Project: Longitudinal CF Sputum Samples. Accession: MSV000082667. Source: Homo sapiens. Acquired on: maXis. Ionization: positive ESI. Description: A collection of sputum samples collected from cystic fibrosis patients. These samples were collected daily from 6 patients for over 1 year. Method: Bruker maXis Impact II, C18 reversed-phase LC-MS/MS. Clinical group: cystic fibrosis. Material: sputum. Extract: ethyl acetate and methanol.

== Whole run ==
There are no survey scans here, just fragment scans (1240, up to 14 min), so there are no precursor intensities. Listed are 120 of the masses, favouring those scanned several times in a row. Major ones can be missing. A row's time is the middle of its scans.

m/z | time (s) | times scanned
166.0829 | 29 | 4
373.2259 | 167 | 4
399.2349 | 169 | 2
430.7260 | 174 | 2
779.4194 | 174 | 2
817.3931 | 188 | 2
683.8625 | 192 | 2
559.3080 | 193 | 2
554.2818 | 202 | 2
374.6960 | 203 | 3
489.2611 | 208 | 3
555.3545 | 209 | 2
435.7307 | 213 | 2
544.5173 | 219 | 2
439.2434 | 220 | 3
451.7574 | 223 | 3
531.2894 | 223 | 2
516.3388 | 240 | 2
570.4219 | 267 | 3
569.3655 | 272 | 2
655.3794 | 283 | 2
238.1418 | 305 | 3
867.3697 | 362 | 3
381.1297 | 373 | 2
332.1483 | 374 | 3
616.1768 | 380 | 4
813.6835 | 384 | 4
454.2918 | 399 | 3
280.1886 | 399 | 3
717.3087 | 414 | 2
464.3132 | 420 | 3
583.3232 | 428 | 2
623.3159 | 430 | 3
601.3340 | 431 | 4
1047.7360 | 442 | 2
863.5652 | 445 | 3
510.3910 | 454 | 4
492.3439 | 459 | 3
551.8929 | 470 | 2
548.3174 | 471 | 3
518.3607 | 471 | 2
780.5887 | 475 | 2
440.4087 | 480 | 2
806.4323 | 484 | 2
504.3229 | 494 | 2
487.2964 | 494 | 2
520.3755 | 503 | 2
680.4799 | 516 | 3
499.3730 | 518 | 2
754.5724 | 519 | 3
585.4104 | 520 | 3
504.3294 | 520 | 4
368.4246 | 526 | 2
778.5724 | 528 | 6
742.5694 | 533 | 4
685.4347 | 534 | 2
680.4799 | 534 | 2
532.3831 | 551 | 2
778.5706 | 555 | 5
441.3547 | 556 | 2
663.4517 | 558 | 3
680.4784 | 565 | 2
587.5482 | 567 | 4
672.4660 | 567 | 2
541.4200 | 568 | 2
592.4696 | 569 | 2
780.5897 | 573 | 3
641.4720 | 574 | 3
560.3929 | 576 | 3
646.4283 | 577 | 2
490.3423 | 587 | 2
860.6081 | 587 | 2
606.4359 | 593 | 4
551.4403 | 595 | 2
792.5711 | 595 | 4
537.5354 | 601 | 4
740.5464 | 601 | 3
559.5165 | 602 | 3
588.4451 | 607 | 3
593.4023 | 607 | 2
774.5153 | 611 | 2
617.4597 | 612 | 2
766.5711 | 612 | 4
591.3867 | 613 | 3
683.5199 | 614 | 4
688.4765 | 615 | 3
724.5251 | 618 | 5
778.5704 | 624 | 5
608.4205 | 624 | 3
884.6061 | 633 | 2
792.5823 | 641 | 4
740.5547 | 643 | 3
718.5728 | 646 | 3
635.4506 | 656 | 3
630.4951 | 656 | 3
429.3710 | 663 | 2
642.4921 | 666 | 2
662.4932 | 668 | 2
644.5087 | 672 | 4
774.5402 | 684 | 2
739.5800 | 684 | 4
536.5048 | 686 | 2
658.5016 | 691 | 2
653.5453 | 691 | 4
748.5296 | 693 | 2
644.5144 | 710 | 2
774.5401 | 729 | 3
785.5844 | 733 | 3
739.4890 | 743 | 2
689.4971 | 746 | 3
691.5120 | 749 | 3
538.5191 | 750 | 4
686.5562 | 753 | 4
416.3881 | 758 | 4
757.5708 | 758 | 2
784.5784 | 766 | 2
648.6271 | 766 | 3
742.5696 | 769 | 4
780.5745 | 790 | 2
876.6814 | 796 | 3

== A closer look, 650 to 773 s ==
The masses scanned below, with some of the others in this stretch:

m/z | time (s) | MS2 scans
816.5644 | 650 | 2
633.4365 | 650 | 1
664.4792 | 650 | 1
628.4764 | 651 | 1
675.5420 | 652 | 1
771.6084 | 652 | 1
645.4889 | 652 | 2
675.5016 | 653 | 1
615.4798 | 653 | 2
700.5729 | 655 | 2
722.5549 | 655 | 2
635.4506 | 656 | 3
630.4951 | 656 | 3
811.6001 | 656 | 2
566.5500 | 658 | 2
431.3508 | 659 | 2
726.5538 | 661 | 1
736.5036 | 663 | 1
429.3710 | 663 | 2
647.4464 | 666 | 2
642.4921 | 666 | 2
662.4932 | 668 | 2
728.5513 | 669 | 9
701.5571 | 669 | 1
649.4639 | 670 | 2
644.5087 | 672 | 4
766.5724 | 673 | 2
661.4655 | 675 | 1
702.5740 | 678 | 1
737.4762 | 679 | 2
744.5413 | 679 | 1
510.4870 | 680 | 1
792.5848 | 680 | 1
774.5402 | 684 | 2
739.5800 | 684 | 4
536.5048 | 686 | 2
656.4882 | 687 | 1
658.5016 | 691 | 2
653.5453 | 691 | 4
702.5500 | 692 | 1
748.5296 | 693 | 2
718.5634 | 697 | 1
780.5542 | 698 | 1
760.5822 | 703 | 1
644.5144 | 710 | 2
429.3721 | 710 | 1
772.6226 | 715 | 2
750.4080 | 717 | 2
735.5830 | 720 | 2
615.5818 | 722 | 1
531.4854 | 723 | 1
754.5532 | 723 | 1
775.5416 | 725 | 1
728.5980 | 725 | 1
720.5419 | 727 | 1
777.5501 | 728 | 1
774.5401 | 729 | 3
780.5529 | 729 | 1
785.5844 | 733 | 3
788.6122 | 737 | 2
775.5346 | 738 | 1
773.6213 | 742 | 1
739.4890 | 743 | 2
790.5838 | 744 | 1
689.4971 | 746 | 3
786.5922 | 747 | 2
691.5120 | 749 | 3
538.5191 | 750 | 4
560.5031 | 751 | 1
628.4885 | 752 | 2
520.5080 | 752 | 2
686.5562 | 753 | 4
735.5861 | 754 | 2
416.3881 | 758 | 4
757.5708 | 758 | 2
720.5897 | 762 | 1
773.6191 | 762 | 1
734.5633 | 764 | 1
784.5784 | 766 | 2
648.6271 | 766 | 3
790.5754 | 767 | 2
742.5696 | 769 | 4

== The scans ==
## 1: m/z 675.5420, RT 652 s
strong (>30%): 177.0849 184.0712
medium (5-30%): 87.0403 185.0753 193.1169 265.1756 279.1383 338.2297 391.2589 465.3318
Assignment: Assigned product ions: 465.3318 C24H50O6P+, 391.2589 C20H40O5P+. Lipid: SM 32:1;O2 (C37H75N2O6P, [M+H]+). Sum composition; the individual chains are not resolved.

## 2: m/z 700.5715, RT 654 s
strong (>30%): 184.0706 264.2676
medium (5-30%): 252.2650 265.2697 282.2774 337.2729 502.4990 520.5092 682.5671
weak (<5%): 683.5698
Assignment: Fragments: 520.5092 C34H66NO2+, 502.4990 C34H64NO+, 337.2729 C21H37O3+, 282.2774 C18H36NO+, 264.2676 C18H34N+. [M+H]+ of HexCer 18:1;O2/16:0, C40H77NO8 (rule-based lipid annotation).

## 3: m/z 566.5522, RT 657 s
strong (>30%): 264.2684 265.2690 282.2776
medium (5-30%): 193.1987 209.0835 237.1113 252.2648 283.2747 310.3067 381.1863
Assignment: Fragment formulas: 282.2776 C18H36NO+, 264.2684 C18H34N+. Lipid: Cer 18:1;O2/18:0 (C36H71NO3, [M+H]+).

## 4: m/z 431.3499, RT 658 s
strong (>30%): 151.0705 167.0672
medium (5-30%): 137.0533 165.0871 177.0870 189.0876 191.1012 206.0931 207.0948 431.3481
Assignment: Tentative composition C28H47O3+. This scan alone may not settle the call. Some main peaks are unassigned, so the spectrum may be mixed.

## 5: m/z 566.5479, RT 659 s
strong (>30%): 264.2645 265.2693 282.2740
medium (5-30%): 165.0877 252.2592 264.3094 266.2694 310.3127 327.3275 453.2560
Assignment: Composition C36H72NO3+; not identified further. This scan alone may not settle the call. Some main peaks are unassigned, so the spectrum may be mixed.

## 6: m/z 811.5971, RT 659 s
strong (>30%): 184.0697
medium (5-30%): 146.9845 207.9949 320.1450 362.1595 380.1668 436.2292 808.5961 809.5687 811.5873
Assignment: Tentative composition C45H84N2O8P+.

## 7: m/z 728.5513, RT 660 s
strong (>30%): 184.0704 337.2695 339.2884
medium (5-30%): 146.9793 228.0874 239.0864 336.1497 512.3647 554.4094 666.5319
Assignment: Tentative composition C41H79NO7P+. This scan alone may not settle the call.

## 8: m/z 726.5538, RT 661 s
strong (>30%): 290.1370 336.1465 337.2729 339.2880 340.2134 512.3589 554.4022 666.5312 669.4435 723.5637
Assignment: Precursor loses C2H4O2 to 666.5312.

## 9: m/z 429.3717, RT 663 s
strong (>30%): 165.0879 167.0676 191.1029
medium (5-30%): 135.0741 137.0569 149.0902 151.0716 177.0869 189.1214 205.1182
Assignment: Composition C29H49O2+; not identified further. Some main peaks are unassigned, so the spectrum may be mixed.

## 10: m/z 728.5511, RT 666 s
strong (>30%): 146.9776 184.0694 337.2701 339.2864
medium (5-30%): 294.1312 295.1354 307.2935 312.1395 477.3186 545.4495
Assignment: Tentative composition C41H79NO7P+. This scan alone may not settle the call.

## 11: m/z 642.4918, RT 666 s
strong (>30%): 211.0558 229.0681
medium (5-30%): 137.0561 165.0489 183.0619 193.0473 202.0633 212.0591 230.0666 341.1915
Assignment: Tentative composition C36H68NO8+. The call may need more than this one scan.

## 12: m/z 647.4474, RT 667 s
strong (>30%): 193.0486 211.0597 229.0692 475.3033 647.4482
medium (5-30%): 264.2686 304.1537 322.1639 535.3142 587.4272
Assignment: Precursor loses C2H4O2 to 587.4272.

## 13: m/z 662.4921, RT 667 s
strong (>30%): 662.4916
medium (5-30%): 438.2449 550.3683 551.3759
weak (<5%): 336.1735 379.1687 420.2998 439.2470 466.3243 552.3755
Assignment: Tentative composition C37H69NNaO7+. This ion alone may not settle the call.

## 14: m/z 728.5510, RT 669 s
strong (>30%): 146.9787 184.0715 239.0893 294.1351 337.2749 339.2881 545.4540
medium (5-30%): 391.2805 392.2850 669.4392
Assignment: Composition C41H79NO7P+; not identified further. Class: Glycerophospholipids. This scan alone may not settle the call.

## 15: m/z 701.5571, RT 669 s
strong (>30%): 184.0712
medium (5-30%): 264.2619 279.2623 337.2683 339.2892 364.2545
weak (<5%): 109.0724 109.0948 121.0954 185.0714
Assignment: sphingomyelin; SM 34:2;O2; C39H77N2O6P; [M+H]+.

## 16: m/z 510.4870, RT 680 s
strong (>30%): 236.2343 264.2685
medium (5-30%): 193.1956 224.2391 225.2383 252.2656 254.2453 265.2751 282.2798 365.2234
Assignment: Assigned product ions: 282.2798 C18H36NO+, 264.2685 C18H34N+, 254.2453 C16H32NO+, 252.2656 C17H34N+. Lipid: Cer 32:1;O2 (C32H63NO3, [M+H]+).

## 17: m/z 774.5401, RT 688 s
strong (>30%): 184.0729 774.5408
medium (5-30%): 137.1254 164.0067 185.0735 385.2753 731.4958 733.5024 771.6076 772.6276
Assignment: Tentative composition C45H77NO7P+. Class: Glycerophospholipids.

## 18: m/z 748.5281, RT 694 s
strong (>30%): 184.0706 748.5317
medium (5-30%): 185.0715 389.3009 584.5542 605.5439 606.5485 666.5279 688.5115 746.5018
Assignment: Tentative composition C43H75NO7P+.

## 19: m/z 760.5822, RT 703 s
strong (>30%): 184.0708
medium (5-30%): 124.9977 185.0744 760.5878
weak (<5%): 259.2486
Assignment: Composition C42H83NO8P+; not identified further. Class: Glycerophospholipids.

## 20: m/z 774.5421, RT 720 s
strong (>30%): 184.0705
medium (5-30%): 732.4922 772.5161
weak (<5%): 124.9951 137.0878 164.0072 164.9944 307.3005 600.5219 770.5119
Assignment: Tentative composition C45H77NO7P+. This scan alone may not settle the call.

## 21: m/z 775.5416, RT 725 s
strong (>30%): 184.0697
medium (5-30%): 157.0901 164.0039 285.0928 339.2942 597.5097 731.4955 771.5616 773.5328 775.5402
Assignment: Tentative composition C45H77NO7P+. The selected precursor is its M+1 isotope peak.

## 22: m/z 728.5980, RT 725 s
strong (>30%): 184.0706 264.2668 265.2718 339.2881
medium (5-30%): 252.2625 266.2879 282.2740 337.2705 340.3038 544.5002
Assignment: Assigned ions: 339.2881 C21H39O3+, 264.2668 C18H34N+. HexCer 18:1;O2/18:0, C42H81NO8, [M+H]+; hexosylceramide by its class-specific fragments.

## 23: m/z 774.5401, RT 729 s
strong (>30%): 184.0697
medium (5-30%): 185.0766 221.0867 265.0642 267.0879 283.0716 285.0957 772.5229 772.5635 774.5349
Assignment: Tentative composition C45H77NO7P+. This scan alone may not settle the call.

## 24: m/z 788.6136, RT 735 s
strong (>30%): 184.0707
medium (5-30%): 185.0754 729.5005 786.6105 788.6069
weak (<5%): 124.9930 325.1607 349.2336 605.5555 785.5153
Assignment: Tentative composition C44H87NO8P+.

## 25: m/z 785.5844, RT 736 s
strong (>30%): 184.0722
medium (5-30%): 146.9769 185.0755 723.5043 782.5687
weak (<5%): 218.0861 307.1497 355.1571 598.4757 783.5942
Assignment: Probably PC 36:3, C44H82NO8P, as [M+H]+. The selected precursor is its M+1 isotope peak.

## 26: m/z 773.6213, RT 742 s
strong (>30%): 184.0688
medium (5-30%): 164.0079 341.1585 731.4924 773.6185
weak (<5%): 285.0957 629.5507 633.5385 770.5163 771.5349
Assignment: Tentative composition C43H86N2O7P+. This scan alone may not settle the call.

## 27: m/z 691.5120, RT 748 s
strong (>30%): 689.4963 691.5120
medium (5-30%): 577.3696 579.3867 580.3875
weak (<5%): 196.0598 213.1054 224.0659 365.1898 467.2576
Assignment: Tentative composition C39H72NaO8+. This ion alone may not settle the call.

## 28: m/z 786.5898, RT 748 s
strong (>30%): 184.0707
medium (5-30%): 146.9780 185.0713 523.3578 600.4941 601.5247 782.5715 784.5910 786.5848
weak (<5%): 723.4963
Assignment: Tentative composition C44H83NO8P+. The selected precursor is its M+2 isotope peak.

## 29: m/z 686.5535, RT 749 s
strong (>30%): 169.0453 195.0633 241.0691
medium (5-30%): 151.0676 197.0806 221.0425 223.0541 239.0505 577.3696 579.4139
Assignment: Fragment formulas: 241.0691 C11H13O6+, 197.0806 C10H13O4+, 195.0633 C10H11O4+. Tentative composition C39H76NO8+.

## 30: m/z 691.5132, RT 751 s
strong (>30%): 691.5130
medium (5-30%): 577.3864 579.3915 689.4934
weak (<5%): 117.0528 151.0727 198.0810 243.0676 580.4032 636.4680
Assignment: Tentative composition C39H72NaO8+. This ion alone may not settle the call.

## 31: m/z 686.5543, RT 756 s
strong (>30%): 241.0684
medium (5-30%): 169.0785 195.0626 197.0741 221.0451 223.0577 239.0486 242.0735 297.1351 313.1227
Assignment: Tentative composition C39H76NO8+. This scan alone may not settle the call.

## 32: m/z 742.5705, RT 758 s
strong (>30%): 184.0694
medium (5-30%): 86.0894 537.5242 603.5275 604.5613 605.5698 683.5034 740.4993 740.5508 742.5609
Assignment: Tentative composition C42H81NO7P+. This scan alone may not settle the call.

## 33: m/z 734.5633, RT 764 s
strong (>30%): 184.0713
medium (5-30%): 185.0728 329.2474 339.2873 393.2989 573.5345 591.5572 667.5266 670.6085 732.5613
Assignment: Fragment formulas: 667.5266 C36H76O8P+, 393.2989 C24H41O4+, 339.2873 C21H39O3+. A weak lead: PC 32:0, C40H80NO8P, [M+H]+.

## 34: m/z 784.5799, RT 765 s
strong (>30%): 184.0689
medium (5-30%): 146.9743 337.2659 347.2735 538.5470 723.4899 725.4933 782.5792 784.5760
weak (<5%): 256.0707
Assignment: Tentative composition C44H83NO8P+.

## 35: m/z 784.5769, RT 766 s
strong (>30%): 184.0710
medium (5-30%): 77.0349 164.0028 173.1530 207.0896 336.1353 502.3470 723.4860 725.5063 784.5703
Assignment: Peaks explained: 725.5063 C41H74O8P+, 502.3470 C23H53NO8P+, 173.1530 C10H21O2+. A weak lead: PC 36:3, C44H82NO8P, [M+H]+.

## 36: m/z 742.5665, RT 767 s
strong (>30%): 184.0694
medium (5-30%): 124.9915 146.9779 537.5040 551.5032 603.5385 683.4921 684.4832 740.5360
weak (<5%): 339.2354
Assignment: Composition C42H81NO7P+; not identified further. This scan alone may not settle the call.

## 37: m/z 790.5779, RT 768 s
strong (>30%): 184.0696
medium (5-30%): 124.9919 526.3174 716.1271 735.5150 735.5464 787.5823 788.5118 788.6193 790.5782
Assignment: Composition C46H81NO7P+; not identified further. This scan alone may not settle the call.

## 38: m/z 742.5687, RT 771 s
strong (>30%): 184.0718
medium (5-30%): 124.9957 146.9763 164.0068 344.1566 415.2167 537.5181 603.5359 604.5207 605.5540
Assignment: Fragments: 605.5540 C39H73O4+, 603.5359 C39H71O4+. Ion C42H81NO7P+, likely [M+H]+ of C42H80NO7P; structure open. Class: Glycerophospholipids.

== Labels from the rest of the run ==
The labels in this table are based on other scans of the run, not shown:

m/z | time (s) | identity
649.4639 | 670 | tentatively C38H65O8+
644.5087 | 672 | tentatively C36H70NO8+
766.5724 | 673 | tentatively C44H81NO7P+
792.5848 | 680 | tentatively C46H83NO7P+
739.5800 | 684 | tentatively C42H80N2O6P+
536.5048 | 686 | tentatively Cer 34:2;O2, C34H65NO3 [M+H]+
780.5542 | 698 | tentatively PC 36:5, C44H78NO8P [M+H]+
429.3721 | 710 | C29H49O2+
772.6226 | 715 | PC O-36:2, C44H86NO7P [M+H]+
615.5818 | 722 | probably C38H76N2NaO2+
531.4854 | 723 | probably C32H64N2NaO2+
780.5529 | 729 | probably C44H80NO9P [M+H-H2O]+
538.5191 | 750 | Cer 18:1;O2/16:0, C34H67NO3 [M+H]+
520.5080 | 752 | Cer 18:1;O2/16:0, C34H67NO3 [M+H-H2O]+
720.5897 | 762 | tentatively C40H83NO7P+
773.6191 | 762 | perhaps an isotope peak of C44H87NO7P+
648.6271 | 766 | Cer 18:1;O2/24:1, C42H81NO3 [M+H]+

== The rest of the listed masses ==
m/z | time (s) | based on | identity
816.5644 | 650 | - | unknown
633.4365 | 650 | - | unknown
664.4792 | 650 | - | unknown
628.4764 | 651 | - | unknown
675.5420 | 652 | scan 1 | SM 32:1;O2, C37H75N2O6P [M+H]+
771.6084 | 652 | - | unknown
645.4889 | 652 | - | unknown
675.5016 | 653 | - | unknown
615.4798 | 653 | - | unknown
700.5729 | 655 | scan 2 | HexCer 18:1;O2/16:0, C40H77NO8 [M+H]+
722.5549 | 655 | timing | probably [M+Na]+ of the molecule that gives 700.5729 (HexCer 18:1;O2/16:0)
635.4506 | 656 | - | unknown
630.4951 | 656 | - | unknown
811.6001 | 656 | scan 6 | tentatively C45H84N2O8P+
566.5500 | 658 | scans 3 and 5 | Cer 18:1;O2/18:0, C36H71NO3 [M+H]+
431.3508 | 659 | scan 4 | tentatively C28H47O3+ (the spectrum may be mixed)
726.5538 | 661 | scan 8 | unknown
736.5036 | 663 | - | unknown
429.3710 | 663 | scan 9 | probably C29H49O2+ (the spectrum may be mixed)
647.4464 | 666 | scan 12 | unknown
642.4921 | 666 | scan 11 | tentatively C36H68NO8+
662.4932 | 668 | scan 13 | tentatively C37H69NNaO7+
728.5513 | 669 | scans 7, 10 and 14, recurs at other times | tentatively C41H79NO7P+ (perhaps background, or a peak's tail)
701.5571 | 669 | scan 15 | SM 34:2;O2, C39H77N2O6P [M+H]+
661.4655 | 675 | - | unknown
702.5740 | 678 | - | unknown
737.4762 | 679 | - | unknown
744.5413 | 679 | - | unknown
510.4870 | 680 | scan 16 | Cer 32:1;O2, C32H63NO3 [M+H]+
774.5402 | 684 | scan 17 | tentatively C45H77NO7P+
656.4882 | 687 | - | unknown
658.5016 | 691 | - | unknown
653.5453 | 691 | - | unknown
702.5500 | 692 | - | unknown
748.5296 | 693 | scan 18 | tentatively C43H75NO7P+
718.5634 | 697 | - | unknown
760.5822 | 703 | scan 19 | C42H83NO8P+
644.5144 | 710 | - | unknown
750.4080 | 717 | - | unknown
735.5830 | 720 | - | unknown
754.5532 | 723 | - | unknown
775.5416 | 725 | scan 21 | perhaps an isotope peak of C45H77NO7P+
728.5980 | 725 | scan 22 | HexCer 18:1;O2/18:0, C42H81NO8 [M+H]+
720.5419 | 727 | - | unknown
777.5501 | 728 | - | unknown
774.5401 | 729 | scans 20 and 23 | tentatively C45H77NO7P+
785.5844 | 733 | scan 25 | perhaps an isotope peak of C44H83NO8P+
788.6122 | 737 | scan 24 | tentatively C44H87NO8P+
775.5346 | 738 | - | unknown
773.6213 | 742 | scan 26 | tentatively C43H86N2O7P+
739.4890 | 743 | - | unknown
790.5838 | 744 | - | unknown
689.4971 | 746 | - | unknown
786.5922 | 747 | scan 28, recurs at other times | perhaps an isotope peak of C44H83NO8P+ (perhaps background, or a peak's tail)
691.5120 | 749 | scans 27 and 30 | tentatively C39H72NaO8+
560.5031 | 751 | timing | probably [M+Na]+ of the molecule that gives 538.5191 (Cer 18:1;O2/16:0)
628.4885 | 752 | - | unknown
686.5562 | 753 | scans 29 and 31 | tentatively C39H76NO8+
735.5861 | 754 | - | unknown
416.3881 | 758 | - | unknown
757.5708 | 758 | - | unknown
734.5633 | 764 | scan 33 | tentatively PC 32:0, C40H80NO8P [M+H]+
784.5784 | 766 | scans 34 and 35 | tentatively PC 36:3, C44H82NO8P [M+H]+
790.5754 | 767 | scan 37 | probably C46H81NO7P+
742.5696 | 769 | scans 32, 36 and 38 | probably C42H80NO7P [M+H]+

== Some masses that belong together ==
- At 655 s, 2 masses probably come from one molecule, HexCer 18:1;O2/16:0 (C40H77NO8): 700.5729 [M+H]+ and 722.5549 [M+Na]+.
- At 750 s, 2 masses probably come from one molecule, Cer 18:1;O2/16:0 (C34H67NO3): 538.5191 [M+H]+ and 560.5031 [M+Na]+.